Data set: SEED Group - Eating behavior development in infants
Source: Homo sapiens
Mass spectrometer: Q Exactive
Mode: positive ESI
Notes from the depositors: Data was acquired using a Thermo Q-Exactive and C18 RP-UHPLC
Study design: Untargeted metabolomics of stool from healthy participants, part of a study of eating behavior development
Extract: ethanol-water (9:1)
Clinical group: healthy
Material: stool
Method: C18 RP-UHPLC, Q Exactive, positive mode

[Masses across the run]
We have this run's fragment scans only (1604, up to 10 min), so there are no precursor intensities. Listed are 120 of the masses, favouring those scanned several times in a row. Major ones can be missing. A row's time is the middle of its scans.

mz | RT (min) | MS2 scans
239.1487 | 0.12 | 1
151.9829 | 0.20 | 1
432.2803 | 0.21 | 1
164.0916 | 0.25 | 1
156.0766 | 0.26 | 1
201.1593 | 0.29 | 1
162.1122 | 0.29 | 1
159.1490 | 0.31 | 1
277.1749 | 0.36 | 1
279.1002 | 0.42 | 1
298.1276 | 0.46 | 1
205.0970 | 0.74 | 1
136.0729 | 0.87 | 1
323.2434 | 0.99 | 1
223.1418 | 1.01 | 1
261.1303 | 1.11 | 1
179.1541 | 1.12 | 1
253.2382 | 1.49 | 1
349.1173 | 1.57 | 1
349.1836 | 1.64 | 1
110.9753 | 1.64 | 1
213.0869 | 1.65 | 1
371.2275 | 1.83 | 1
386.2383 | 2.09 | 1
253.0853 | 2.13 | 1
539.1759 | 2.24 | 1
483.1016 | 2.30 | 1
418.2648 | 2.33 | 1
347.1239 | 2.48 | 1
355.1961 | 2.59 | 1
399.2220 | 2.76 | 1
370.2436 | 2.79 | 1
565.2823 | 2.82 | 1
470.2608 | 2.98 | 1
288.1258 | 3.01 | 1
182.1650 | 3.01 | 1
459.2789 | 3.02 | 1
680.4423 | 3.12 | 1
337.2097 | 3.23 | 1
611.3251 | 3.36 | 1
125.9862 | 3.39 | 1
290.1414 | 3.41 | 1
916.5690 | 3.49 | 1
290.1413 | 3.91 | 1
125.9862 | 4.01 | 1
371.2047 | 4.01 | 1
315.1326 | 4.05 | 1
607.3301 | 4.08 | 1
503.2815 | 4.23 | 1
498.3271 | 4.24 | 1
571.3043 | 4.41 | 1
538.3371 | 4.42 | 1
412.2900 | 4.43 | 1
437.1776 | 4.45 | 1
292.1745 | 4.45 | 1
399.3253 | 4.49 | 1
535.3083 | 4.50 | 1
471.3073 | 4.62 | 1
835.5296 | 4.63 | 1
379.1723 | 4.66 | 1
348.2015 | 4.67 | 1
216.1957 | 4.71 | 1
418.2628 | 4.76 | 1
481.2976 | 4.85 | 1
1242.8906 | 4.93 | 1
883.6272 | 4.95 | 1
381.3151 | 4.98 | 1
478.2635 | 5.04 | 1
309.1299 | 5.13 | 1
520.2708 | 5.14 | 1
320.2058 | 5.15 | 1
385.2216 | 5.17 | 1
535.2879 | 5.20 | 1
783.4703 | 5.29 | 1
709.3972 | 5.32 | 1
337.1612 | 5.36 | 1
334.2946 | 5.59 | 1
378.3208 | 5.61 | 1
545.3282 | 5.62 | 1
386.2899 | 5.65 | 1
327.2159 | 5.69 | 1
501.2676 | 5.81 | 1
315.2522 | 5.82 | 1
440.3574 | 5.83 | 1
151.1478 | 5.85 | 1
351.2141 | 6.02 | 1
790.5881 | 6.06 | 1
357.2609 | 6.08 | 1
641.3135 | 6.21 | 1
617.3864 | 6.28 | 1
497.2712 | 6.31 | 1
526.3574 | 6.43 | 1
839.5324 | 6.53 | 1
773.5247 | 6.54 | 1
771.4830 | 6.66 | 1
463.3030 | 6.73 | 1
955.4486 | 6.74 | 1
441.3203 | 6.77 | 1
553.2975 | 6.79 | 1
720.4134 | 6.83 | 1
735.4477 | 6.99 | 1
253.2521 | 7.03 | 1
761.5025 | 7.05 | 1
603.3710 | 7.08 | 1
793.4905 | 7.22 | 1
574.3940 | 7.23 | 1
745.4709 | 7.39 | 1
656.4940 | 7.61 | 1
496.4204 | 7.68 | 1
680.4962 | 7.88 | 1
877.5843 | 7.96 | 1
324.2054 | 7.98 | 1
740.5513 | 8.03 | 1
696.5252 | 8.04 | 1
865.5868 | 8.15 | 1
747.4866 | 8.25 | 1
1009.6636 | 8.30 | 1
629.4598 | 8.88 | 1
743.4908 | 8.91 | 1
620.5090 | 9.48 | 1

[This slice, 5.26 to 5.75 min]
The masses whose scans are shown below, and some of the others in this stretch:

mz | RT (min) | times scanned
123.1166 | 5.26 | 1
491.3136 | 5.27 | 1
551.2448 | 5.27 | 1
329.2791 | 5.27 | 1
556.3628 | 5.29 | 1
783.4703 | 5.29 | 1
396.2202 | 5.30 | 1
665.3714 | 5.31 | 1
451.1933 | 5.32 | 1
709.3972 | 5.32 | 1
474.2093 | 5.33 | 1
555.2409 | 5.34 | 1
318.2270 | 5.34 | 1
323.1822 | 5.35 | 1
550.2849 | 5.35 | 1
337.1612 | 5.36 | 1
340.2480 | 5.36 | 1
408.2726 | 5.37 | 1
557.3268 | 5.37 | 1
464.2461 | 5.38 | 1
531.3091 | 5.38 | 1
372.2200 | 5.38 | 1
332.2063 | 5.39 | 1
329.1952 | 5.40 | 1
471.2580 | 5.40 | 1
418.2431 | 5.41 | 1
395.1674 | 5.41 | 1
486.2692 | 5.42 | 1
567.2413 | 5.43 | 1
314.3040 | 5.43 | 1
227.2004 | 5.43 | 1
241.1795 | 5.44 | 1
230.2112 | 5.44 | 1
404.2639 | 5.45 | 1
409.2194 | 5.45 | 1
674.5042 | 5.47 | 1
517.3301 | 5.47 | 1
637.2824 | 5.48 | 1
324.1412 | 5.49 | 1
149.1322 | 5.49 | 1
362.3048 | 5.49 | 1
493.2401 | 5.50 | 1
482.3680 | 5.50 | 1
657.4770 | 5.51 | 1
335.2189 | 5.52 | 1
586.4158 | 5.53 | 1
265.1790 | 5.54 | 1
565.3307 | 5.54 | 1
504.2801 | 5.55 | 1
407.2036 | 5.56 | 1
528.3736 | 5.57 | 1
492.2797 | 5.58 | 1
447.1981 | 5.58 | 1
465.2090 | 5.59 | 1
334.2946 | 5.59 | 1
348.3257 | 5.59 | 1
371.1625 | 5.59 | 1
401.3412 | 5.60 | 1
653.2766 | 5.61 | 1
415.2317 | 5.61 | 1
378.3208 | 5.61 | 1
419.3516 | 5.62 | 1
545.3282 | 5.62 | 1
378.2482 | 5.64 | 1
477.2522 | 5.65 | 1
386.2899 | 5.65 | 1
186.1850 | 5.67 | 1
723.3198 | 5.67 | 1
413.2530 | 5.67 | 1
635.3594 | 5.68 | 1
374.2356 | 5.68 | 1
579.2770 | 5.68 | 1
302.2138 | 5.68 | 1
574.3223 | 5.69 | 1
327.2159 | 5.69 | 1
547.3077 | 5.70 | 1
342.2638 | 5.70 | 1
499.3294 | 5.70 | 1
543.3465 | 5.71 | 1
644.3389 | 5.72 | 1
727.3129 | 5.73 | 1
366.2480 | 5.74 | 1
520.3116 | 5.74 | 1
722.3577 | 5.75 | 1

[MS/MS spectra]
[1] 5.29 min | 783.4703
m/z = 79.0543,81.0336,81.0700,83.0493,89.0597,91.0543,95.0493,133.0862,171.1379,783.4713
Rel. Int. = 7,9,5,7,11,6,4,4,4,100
[M+Na]+ of C36H72O16; best candidate, uncertain: CCCCCCCC(=O)OCCOCCOCCOCCOCCOCCOCCOCCOCCOCCOCCOCCOCCOCCO. This ion alone may not settle the call. Estimated probability 0.55.
Annotated peaks:
- 783.4713 = C36H72NaO16+ (precursor)
- 171.1379 = C10H19O2+
- 95.0493 = C6H7O+
- 91.0543 = C7H7+
- 89.0597 = C4H9O2+
- 83.0493 = C5H7O+
- 81.0700 = C6H9+
- 81.0336 = C5H5O+
- 79.0543 = C6H7+

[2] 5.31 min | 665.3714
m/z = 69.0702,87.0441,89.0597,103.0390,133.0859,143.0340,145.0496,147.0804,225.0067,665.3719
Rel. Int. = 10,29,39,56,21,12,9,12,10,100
C30H58NaO14+; most likely C30H58O14 as [M+Na]+. No structure assigned. A better scan would help confirm this. Estimated probability 0.90.
Ranked candidates for C30H58O14 [M+Na]+:
- CCCCCCCC(=O)OCCOCCOCCOCCOCCOCCOCCOCCOCCOCCOCC(=O)O: 26%
- CCCCC(CC)C(=O)OCCOCCOCCOCCOCCOCCOCCOCCOCCOCCOCC(=O)O: 8%
- other: 66%
Annotated peaks:
- 665.3719 = C30H58NaO14+ (precursor)
- 147.0804 = C10H11O+
- 145.0496 = C6H9O4+
- 143.0340 = C6H7O4+
- 103.0390 = C4H7O3+
- 89.0597 = C4H9O2+
- 87.0441 = C4H7O2+
- 69.0702 = C5H9+

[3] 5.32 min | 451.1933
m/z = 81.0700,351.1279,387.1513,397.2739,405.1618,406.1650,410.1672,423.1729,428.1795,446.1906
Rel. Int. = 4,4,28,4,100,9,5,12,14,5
Best ion formula, uncertain: C21H32NaO9+. This ion alone may not settle the call. Much of the strong signal is not assigned to this ion.

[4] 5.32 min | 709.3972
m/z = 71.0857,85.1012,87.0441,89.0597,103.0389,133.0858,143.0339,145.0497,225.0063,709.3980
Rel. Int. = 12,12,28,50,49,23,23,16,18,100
Best ion formula, uncertain: C32H62NaO15+. This ion alone may not settle the call. Estimated probability 0.66.
Annotated peaks:
- 709.3980 = C32H62NaO15+ (precursor)
- 145.0497 = C6H9O4+
- 143.0339 = C6H7O4+
- 103.0389 = C4H7O3+
- 89.0597 = C4H9O2+
- 87.0441 = C4H7O2+
- 85.1012 = C6H13+
- 71.0857 = C5H11+

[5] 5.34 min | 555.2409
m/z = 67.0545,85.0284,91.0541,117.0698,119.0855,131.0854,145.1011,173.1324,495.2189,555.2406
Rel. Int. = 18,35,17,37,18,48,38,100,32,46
C25H40NaO12+; most likely C25H40O12 as [M+Na]+. No structure assigned. This ion alone may not settle the call. Estimated probability 0.72.
Annotated peaks:
- 555.2406 = C25H40NaO12+ (precursor)
- 495.2189 = C23H36NaO10+ (C2H4O2 lost)
- 173.1324 = C13H17+
- 145.1011 = C11H13+
- 131.0854 = C10H11+
- 119.0855 = C9H11+
- 117.0698 = C9H9+
- 91.0541 = C7H7+
- 85.0284 = C4H5O2+
- 67.0545 = C5H7+

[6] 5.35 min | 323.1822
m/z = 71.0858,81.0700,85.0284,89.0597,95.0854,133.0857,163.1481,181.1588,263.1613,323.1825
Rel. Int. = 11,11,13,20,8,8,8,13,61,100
C16H28NaO5+; most likely C16H28O5 as [M+Na]+. No structure assigned. Estimated probability 0.73.
Annotated peaks:
- 323.1825 = C16H28NaO5+ (precursor)
- 263.1613 = C14H24NaO3+ (C2H4O2 lost)
- 181.1588 = C12H21O+
- 163.1481 = C12H19+
- 95.0854 = C7H11+
- 89.0597 = C4H9O2+
- 85.0284 = C4H5O2+
- 81.0700 = C6H9+
- 71.0858 = C5H11+

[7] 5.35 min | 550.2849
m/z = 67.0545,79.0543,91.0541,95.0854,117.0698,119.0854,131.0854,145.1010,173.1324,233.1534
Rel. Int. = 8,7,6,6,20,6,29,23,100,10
Comes out with scan 5, and the two masses fit one molecule, C25H40O12, as [M+Na]+ there and [M+NH4]+ here. So this ion is probably C25H44NO12+.
Annotated peaks:
- 233.1534 = C15H21O2+
- 173.1324 = C13H17+
- 145.1010 = C11H13+
- 131.0854 = C10H11+
- 119.0854 = C9H11+
- 117.0698 = C9H9+
- 95.0854 = C7H11+
- 91.0541 = C7H7+
- 79.0543 = C6H7+
- 67.0545 = C5H7+

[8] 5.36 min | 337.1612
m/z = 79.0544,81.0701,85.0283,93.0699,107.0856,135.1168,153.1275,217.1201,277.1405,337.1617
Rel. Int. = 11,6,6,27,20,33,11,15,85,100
C16H26NaO6+; most likely C16H26O6 as [M+Na]+. No structure assigned. Estimated probability 0.73.
Ranked candidates for C16H26O6 [M+Na]+:
- CC(=O)OCC(C)C1CC(OC(C)=O)C(C)C1COC(C)=O: 24%
- CC(=O)OCC1(C)CCCC(OC(C)=O)C1(C)COC(C)=O: 11%
- CC(=O)OC1CC(C)(C(C)C)CC(OC(C)=O)C1OC(C)=O: 8%
- CC(=O)OCC(OC(C)=O)C(C)(C)C(C=C(C)C)OC(C)=O: 8%
- other: 49%
Annotated peaks:
- 337.1617 = C16H26NaO6+ (precursor)
- 277.1405 = C14H22NaO4+ (C2H4O2 lost)
- 217.1201 = C12H18NaO2+
- 153.1275 = C10H17O+
- 135.1168 = C10H15+
- 107.0856 = C8H11+
- 93.0699 = C7H9+
- 85.0283 = C4H5O2+
- 81.0701 = C6H9+
- 79.0544 = C6H7+

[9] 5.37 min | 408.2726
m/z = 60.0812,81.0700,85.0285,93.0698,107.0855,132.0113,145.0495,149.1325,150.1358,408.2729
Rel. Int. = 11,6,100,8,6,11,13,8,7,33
[M+H]+ of CAR 16:4;O, C23H37NO5 (rule-based lipid annotation).
Annotated peaks:
- 408.2729 = C23H38NO5+ (precursor)
- 149.1325 = C11H17+
- 145.0495 = C6H9O4+
- 107.0855 = C8H11+
- 93.0698 = C7H9+
- 85.0285 = C4H5O2+
- 81.0700 = C6H9+
- 60.0812 = C3H10N+

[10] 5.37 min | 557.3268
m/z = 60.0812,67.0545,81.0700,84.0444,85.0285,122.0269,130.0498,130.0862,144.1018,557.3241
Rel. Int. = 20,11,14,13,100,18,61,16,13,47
Low-mass fragments fit 144.1018 C7H14NO2+, 130.0862 C6H12NO2+, 130.0498 C5H8NO3+, 85.0285 C4H5O2+, 84.0444 C4H6NO+, 81.0700 C6H9+, 67.0545 C5H7+, 60.0812 C3H10N+. Often a marker: 85.0285 (the acylcarnitine marker); isomers are possible. No confident formula. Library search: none.

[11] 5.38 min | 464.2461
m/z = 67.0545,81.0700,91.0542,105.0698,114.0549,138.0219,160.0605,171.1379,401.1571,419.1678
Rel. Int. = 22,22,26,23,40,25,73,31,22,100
Low-mass fragments fit 171.1379 C10H19O2+, 160.0605 C6H10NO4+, 114.0549 C5H8NO2+, 105.0698 C8H9+, 91.0542 C7H7+, 81.0700 C6H9+, 67.0545 C5H7+. Often a marker: 91.0542 (benzyl or tropylium); isomers are possible. No confident formula. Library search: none.

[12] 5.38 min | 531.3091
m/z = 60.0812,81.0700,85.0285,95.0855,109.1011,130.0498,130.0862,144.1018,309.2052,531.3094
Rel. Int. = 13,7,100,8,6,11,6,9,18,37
Tentative formulas, best first: C26H47N2O7S+ 0.64. Assuming C26H47N2O7S+: assigned ions: 309.2052 C18H29O4+, 144.1018 C7H14NO2+, 130.0862 C6H12NO2+, 130.0498 C5H8NO3+, 109.1011 C8H13+, 95.0855 C7H11+, 85.0285 C4H5O2+, 81.0700 C6H9+, 60.0812 C3H10N+. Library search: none.

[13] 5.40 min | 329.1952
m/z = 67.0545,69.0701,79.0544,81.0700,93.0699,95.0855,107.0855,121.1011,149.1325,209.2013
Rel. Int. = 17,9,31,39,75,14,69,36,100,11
C17H29O6+; most likely C17H28O6 as [M+H]+. No structure assigned. Estimated probability 0.86.
Annotated peaks:
- 149.1325 = C11H17+
- 121.1011 = C9H13+
- 107.0855 = C8H11+
- 95.0855 = C7H11+
- 93.0699 = C7H9+
- 81.0700 = C6H9+
- 79.0544 = C6H7+
- 69.0701 = C5H9+
- 67.0545 = C5H7+

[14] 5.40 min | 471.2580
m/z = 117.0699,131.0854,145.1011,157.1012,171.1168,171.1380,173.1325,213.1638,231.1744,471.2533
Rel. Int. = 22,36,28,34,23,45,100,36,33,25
Best ion formula, uncertain: C24H39O9+. Estimated probability 0.62.
Annotated peaks:
- 471.2533 = C24H39O9+ (precursor)
- 231.1744 = C16H23O+
- 213.1638 = C16H21+
- 173.1325 = C13H17+
- 171.1380 = C10H19O2+
- 171.1168 = C13H15+
- 157.1012 = C12H13+
- 145.1011 = C11H13+
- 131.0854 = C10H11+
- 117.0699 = C9H9+

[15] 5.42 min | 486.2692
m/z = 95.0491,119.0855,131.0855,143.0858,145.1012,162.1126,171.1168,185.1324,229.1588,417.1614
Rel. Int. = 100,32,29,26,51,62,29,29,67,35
Ion formula C24H40NO9+; adduct and structure open. Estimated probability 1.00.
Annotated peaks:
- 229.1588 = C16H21O+
- 185.1324 = C14H17+
- 171.1168 = C13H15+
- 162.1126 = C7H16NO3+
- 145.1012 = C11H13+
- 143.0858 = C11H11+
- 131.0855 = C10H11+
- 119.0855 = C9H11+
- 95.0491 = C6H7O+

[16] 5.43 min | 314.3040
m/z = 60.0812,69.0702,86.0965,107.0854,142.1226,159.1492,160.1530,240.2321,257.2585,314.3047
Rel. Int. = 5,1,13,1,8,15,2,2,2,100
Low-mass fragments fit 142.1226 C8H16NO+, 107.0854 C8H11+, 86.0965 C5H12N+, 69.0702 C5H9+, 60.0812 C3H10N+. Often a marker: 86.0965 (leucine or isoleucine immonium); isomers are possible. No confident formula. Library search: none.

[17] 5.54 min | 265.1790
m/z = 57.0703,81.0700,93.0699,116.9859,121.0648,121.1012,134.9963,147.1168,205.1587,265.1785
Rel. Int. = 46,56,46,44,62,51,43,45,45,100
Ion formula C16H25O3+; adduct and structure open. Estimated probability 0.99.
Annotated peaks:
- 265.1785 = C16H25O3+ (precursor)
- 205.1587 = C14H21O+ (C2H4O2 lost)
- 147.1168 = C11H15+
- 121.1012 = C9H13+
- 121.0648 = C8H9O+
- 93.0699 = C7H9+
- 81.0700 = C6H9+
- 57.0703 = C4H9+

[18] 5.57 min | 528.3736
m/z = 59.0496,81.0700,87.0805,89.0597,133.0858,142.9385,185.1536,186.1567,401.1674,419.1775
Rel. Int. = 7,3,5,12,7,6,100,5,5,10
C25H54NO10+; most likely C25H50O10 as [M+NH4]+. No structure assigned. Estimated probability 0.99.
Ranked candidates for C25H50O10 [M+NH4]+:
- CCCCCCCCC(=O)OCCOCCOCCOCCOCCOCCOCCOCCO: 44%
- other: 56%
Annotated peaks:
- 185.1536 = C11H21O2+
- 89.0597 = C4H9O2+
- 87.0805 = C5H11O+
- 59.0496 = C3H7O+

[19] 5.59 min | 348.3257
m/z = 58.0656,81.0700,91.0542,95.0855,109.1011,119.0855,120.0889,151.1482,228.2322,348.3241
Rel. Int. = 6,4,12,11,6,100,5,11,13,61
Ion formula C23H42NO+; adduct and structure open. Estimated probability 0.99.
Annotated peaks:
- 348.3241 = C23H42NO+ (precursor)
- 228.2322 = C14H30NO+
- 151.1482 = C11H19+
- 119.0855 = C9H11+
- 109.1011 = C8H13+
- 95.0855 = C7H11+
- 91.0542 = C7H7+
- 81.0700 = C6H9+
- 58.0656 = C3H8N+

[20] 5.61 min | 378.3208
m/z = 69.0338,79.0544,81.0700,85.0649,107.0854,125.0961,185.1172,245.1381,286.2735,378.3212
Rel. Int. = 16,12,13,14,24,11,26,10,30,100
Best ion formula, uncertain: C20H44NO5+. Estimated probability 0.70.
Annotated peaks:
- 378.3212 = C20H44NO5+ (precursor)
- 286.2735 = C17H36NO2+ (C3H8O3 lost)
- 185.1172 = C10H17O3+
- 125.0961 = C8H13O+
- 107.0854 = C8H11+
- 85.0649 = C5H9O+
- 81.0700 = C6H9+
- 79.0544 = C6H7+
- 69.0338 = C4H5O+

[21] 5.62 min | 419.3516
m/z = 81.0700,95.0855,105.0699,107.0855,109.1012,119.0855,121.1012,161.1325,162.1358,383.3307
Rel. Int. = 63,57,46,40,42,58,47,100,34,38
C27H47O3+; most likely C27H46O3 as [M+H]+. No structure assigned. Estimated probability 0.74.
Annotated peaks:
- 383.3307 = C27H43O+ (2 H2O lost)
- 161.1325 = C12H17+
- 121.1012 = C9H13+
- 119.0855 = C9H11+
- 109.1012 = C8H13+
- 107.0855 = C8H11+
- 105.0699 = C8H9+
- 95.0855 = C7H11+
- 81.0700 = C6H9+

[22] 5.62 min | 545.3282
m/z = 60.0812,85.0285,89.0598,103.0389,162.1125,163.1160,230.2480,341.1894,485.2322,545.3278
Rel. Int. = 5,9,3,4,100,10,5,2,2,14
Best ion formula, uncertain: C26H50NaO10+. This ion alone may not settle the call. Much of the strong signal is not assigned to this ion.

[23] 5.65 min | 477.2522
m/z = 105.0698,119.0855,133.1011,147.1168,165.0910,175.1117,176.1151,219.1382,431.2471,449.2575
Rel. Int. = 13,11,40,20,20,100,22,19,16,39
Neutral losses: CO to 449.2575, CH2O2 to 431.2471. Low-mass fragments fit 147.1168 C11H15+, 119.0855 C9H11+, 105.0698 C8H9+. Tentative formulas, best first: C24H37N4O4S+ 0.42; C32H33N2O2+ 0.18. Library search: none.

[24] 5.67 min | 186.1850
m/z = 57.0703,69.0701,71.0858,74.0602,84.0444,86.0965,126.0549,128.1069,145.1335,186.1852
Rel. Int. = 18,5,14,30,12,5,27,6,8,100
C11H24NO+; most likely C11H23NO as [M+H]+. No structure assigned. Estimated probability 0.87.
Annotated peaks:
- 186.1852 = C11H24NO+ (precursor)
- 128.1069 = C7H14NO+ (C4H10 lost)
- 86.0965 = C5H12N+
- 74.0602 = C3H8NO+
- 71.0858 = C5H11+
- 69.0701 = C5H9+
- 57.0703 = C4H9+

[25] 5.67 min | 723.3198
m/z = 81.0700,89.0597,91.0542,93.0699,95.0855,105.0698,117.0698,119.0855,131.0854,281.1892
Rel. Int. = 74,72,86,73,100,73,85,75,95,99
Low-mass fragments fit 131.0854 C10H11+, 119.0855 C9H11+, 117.0698 C9H9+, 105.0698 C8H9+, 95.0855 C7H11+, 93.0699 C7H9+, 91.0542 C7H7+, 89.0597 C4H9O2+, 81.0700 C6H9+. Often a marker: 91.0542 (benzyl or tropylium), 89.0597 (polyethylene glycol unit); isomers are possible. Tentative formulas, best first: C36H51O15+ 0.37; C29H56O18P+ 0.20; C34H52NaO15+ 0.09. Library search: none.

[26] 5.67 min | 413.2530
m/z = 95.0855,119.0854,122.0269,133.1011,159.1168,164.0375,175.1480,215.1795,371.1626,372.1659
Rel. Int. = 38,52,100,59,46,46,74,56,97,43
C22H37O7+; most likely C22H36O7 as [M+H]+. No structure assigned. A better scan would help confirm this. Estimated probability 0.80.
Annotated peaks:
- 215.1795 = C16H23+
- 175.1480 = C13H19+
- 159.1168 = C12H15+
- 119.0854 = C9H11+
- 95.0855 = C7H11+

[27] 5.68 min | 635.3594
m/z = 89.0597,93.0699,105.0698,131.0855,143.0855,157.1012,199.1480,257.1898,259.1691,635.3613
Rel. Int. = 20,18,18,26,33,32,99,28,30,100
C29H56NaO13+; most likely C29H56O13 as [M+Na]+. No structure assigned. This ion alone may not settle the call. Estimated probability 0.84.
Annotated peaks:
- 635.3613 = C29H56NaO13+ (precursor)
- 259.1691 = C17H23O2+
- 257.1898 = C18H25O+
- 199.1480 = C15H19+
- 157.1012 = C12H13+
- 143.0855 = C11H11+
- 131.0855 = C10H11+
- 105.0698 = C8H9+
- 93.0699 = C7H9+
- 89.0597 = C4H9O2+

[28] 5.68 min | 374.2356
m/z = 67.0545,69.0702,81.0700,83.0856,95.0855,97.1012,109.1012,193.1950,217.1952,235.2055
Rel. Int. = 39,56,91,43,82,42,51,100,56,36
C19H36NO4S+; most likely C19H35NO4S as [M+H]+. No structure assigned. Estimated probability 0.82.
Ranked candidates for C19H35NO4S [M+H]+:
- CCCCCCC=CCCCCCC(CC(=O)O)SCC(N)C(=O)O (in silico): 10%
- other: 90%
Annotated peaks:
- 235.2055 = C16H27O+
- 217.1952 = C16H25+
- 193.1950 = C14H25+
- 109.1012 = C8H13+
- 97.1012 = C7H13+
- 95.0855 = C7H11+
- 83.0856 = C6H11+
- 81.0700 = C6H9+
- 69.0702 = C5H9+
- 67.0545 = C5H7+

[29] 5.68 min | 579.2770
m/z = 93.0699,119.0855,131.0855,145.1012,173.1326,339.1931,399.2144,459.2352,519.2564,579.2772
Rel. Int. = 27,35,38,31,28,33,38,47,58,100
Best ion formula, uncertain: C28H44NaO11+. Estimated probability 0.59.
Annotated peaks:
- 579.2772 = C28H44NaO11+ (precursor)
- 519.2564 = C26H40NaO9+ (C2H4O2 lost)
- 459.2352 = C24H36NaO7+
- 399.2144 = C22H32NaO5+
- 339.1931 = C20H28NaO3+
- 173.1326 = C13H17+
- 145.1012 = C11H13+
- 131.0855 = C10H11+
- 119.0855 = C9H11+
- 93.0699 = C7H9+

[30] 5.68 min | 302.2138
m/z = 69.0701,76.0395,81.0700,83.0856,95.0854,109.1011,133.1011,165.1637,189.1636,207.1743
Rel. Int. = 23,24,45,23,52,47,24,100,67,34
Best ion formula, uncertain: C16H32NO2S+. Estimated probability 0.81.
Annotated peaks:
- 207.1743 = C14H23O+
- 189.1636 = C14H21+
- 165.1637 = C12H21+
- 109.1011 = C8H13+
- 95.0854 = C7H11+
- 83.0856 = C6H11+
- 81.0700 = C6H9+
- 76.0395 = C2H6NO2+
- 69.0701 = C5H9+

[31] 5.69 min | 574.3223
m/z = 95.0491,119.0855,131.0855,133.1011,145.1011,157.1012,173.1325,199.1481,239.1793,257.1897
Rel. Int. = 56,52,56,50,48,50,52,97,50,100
C28H48NO11+; most likely C28H44O11 as [M+NH4]+. No structure assigned. Estimated probability 0.91.
Annotated peaks:
- 257.1897 = C18H25O+
- 239.1793 = C18H23+
- 199.1481 = C15H19+
- 173.1325 = C13H17+
- 157.1012 = C12H13+
- 145.1011 = C11H13+
- 131.0855 = C10H11+
- 119.0855 = C9H11+
- 95.0491 = C6H7O+

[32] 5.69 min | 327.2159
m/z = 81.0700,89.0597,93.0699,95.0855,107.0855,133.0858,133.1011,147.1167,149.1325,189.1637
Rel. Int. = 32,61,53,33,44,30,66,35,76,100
C18H31O5+; most likely C18H30O5 as [M+H]+. No structure assigned. Estimated probability 0.97. Likely class: Prenol lipids.
Annotated peaks:
- 189.1637 = C14H21+
- 149.1325 = C11H17+
- 147.1167 = C11H15+
- 107.0855 = C8H11+
- 95.0855 = C7H11+
- 93.0699 = C7H9+
- 81.0700 = C6H9+

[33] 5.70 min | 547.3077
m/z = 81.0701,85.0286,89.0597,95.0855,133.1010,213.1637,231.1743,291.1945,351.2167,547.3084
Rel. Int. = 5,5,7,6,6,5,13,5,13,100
C25H48NaO11+; most likely C25H48O11 as [M+Na]+. No structure assigned. This ion alone may not settle the call. Estimated probability 0.77.
Annotated peaks:
- 547.3084 = C25H48NaO11+ (precursor)
- 291.1945 = C18H27O3+
- 231.1743 = C16H23O+
- 213.1637 = C16H21+
- 95.0855 = C7H11+
- 89.0597 = C4H9O2+
- 85.0286 = C4H5O2+
- 81.0701 = C6H9+

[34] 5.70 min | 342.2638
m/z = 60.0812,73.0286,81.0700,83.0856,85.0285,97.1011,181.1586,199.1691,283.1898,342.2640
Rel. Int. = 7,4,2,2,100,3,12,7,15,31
Lipid: CAR 12:1 (C19H35NO4, [M+H]+).
Annotated peaks:
- 342.2640 = C19H36NO4+ (precursor)
- 283.1898 = C16H27O4+ (C3H9N lost)
- 199.1691 = C12H23O2+
- 181.1586 = C12H21O+
- 85.0285 = C4H5O2+
- 60.0812 = C3H10N+

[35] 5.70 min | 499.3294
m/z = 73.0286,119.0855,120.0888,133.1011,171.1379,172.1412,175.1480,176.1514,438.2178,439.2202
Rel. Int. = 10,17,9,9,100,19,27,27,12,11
C23H48NO10+; most likely C23H44O10 as [M+NH4]+. No structure assigned. What was isolated is the M+1 isotope of that ion. Estimated probability 0.76.

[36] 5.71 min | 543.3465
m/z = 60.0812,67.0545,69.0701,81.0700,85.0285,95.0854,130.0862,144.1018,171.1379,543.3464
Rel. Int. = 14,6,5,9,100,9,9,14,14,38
Low-mass fragments fit 171.1379 C10H19O2+, 144.1018 C7H14NO2+, 130.0862 C6H12NO2+, 95.0854 C7H11+, 85.0285 C4H5O2+, 81.0700 C6H9+, 69.0701 C5H9+, 67.0545 C5H7+, 60.0812 C3H10N+. Often a marker: 85.0285 (the acylcarnitine marker); isomers are possible. Tentative formulas, best first: C28H51N2O6S+ 0.22. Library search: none.

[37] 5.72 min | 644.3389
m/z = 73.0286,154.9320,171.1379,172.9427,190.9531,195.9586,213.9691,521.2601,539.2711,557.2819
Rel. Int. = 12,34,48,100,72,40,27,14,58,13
Low-mass fragments fit 171.1379 C10H19O2+, 73.0286 C3H5O2+. No confident formula. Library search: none.

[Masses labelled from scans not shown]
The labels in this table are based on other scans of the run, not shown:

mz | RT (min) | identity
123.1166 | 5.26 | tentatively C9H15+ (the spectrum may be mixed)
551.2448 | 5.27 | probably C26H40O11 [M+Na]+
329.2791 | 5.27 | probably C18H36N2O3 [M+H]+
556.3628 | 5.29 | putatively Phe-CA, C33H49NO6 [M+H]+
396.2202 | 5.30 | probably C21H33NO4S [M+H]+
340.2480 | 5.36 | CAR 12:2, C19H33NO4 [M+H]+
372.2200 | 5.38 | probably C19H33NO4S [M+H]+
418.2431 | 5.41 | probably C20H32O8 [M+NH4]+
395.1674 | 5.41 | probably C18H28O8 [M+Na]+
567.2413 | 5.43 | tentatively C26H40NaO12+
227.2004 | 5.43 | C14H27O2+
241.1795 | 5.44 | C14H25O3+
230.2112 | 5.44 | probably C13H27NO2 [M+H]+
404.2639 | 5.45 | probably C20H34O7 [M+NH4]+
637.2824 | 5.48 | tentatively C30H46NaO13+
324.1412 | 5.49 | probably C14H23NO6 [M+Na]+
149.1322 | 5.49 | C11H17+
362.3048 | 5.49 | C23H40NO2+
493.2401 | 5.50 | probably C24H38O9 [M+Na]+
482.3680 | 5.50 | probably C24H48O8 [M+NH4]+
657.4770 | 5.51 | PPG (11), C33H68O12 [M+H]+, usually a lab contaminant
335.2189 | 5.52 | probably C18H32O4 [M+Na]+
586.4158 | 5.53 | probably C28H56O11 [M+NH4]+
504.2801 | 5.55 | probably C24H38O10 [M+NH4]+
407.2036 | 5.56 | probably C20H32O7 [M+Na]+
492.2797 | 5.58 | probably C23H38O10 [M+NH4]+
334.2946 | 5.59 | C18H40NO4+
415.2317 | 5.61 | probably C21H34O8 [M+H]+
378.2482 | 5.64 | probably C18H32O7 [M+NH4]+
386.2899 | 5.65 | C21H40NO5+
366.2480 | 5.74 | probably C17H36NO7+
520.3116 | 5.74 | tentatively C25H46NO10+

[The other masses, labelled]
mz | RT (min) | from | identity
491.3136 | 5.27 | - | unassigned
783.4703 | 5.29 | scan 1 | tentatively CCCCCCCC(=O)OCCOCCOCCOCCOCCOCCOCCOCCOCCOCCOCCOCCOCCOCCO, C36H72O16 [M+Na]+, usually a lab contaminant
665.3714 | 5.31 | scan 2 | probably C30H58O14 [M+Na]+
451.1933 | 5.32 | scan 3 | tentatively C21H32NaO9+ (the spectrum may be mixed)
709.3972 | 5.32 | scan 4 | tentatively C32H62NaO15+
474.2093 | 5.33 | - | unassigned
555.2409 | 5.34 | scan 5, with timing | probably [M+Na]+ of the molecule that gives 550.2849 (C25H40O12)
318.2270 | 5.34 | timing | probably [M+NH4]+ of the molecule that gives 323.1822 (C16H28O5)
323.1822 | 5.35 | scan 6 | probably C16H28O5 [M+Na]+
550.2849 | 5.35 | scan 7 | probably C25H40O12 [M+NH4]+
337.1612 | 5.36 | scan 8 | probably C16H26O6 [M+Na]+
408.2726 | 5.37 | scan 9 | CAR 16:4;O, C23H37NO5 [M+H]+
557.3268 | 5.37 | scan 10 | unassigned
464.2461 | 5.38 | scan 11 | unassigned
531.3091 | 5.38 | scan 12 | unassigned
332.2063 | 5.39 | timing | probably [M+NH4]+ of the molecule that gives 337.1612 (C16H26O6)
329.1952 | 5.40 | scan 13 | probably C17H28O6 [M+H]+
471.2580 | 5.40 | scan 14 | tentatively C24H39O9+
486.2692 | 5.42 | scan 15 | C24H40NO9+
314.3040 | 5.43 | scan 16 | unassigned
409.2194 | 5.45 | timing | probably [M+Na]+ of the molecule that gives 404.2639 (C20H34O7)
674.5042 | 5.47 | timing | probably [M+NH4]+ of the molecule that gives 657.4770 (PPG (11)), usually a lab contaminant
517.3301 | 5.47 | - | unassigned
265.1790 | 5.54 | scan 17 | C16H25O3+
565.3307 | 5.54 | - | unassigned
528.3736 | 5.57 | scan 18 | probably C25H50O10 [M+NH4]+
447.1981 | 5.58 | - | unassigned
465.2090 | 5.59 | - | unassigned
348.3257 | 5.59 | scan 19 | C23H42NO+
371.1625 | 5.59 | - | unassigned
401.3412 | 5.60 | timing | probably [M+H-H2O]+ of the molecule that gives 419.3516 (C27H46O3)
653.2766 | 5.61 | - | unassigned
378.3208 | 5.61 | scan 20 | tentatively C20H44NO5+
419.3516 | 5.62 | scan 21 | probably C27H46O3 [M+H]+
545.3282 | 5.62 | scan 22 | tentatively C26H50NaO10+ (the spectrum may be mixed)
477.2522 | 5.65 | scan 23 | unassigned
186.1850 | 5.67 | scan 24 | probably C11H23NO [M+H]+
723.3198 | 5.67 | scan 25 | unassigned
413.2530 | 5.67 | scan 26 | probably C22H36O7 [M+H]+
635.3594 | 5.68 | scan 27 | probably C29H56O13 [M+Na]+
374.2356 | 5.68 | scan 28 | probably C19H35NO4S [M+H]+
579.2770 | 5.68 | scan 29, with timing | probably [M+Na]+ of the molecule that gives 574.3223 (C28H44O11)
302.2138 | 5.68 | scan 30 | tentatively C16H32NO2S+
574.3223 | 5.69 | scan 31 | probably C28H44O11 [M+NH4]+
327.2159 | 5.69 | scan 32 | probably C18H30O5 [M+H]+
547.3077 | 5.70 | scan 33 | probably C25H48O11 [M+Na]+
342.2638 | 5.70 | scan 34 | CAR 12:1, C19H35NO4 [M+H]+
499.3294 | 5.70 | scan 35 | perhaps an isotope peak of C23H48NO10+
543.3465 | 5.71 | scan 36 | unassigned
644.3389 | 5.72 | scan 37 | unassigned
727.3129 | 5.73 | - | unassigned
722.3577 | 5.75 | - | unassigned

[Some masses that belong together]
- At 5.35 min, 2 masses probably come from one molecule, C16H28O5: 323.1822 [M+Na]+ and 318.2270 [M+NH4]+.
- At 5.35 min, 2 masses probably come from one molecule, C25H40O12: 550.2849 [M+NH4]+ and 555.2409 [M+Na]+.
- At 5.36 min, 2 masses probably come from one molecule, C16H26O6: 337.1612 [M+Na]+ and 332.2063 [M+NH4]+.
- At 5.45 min, 2 masses probably come from one molecule, C20H34O7: 404.2639 [M+NH4]+ and 409.2194 [M+Na]+.
- At 5.51 min, 2 masses probably come from one molecule, PPG (11) (C33H68O12), usually a lab contaminant: 657.4770 [M+H]+ and 674.5042 [M+NH4]+.
- At 5.62 min, 2 masses probably come from one molecule, C27H46O3: 419.3516 [M+H]+ and 401.3412 [M+H-H2O]+.
- At 5.69 min, 2 masses probably come from one molecule, C28H44O11: 574.3223 [M+NH4]+ and 579.2770 [M+Na]+.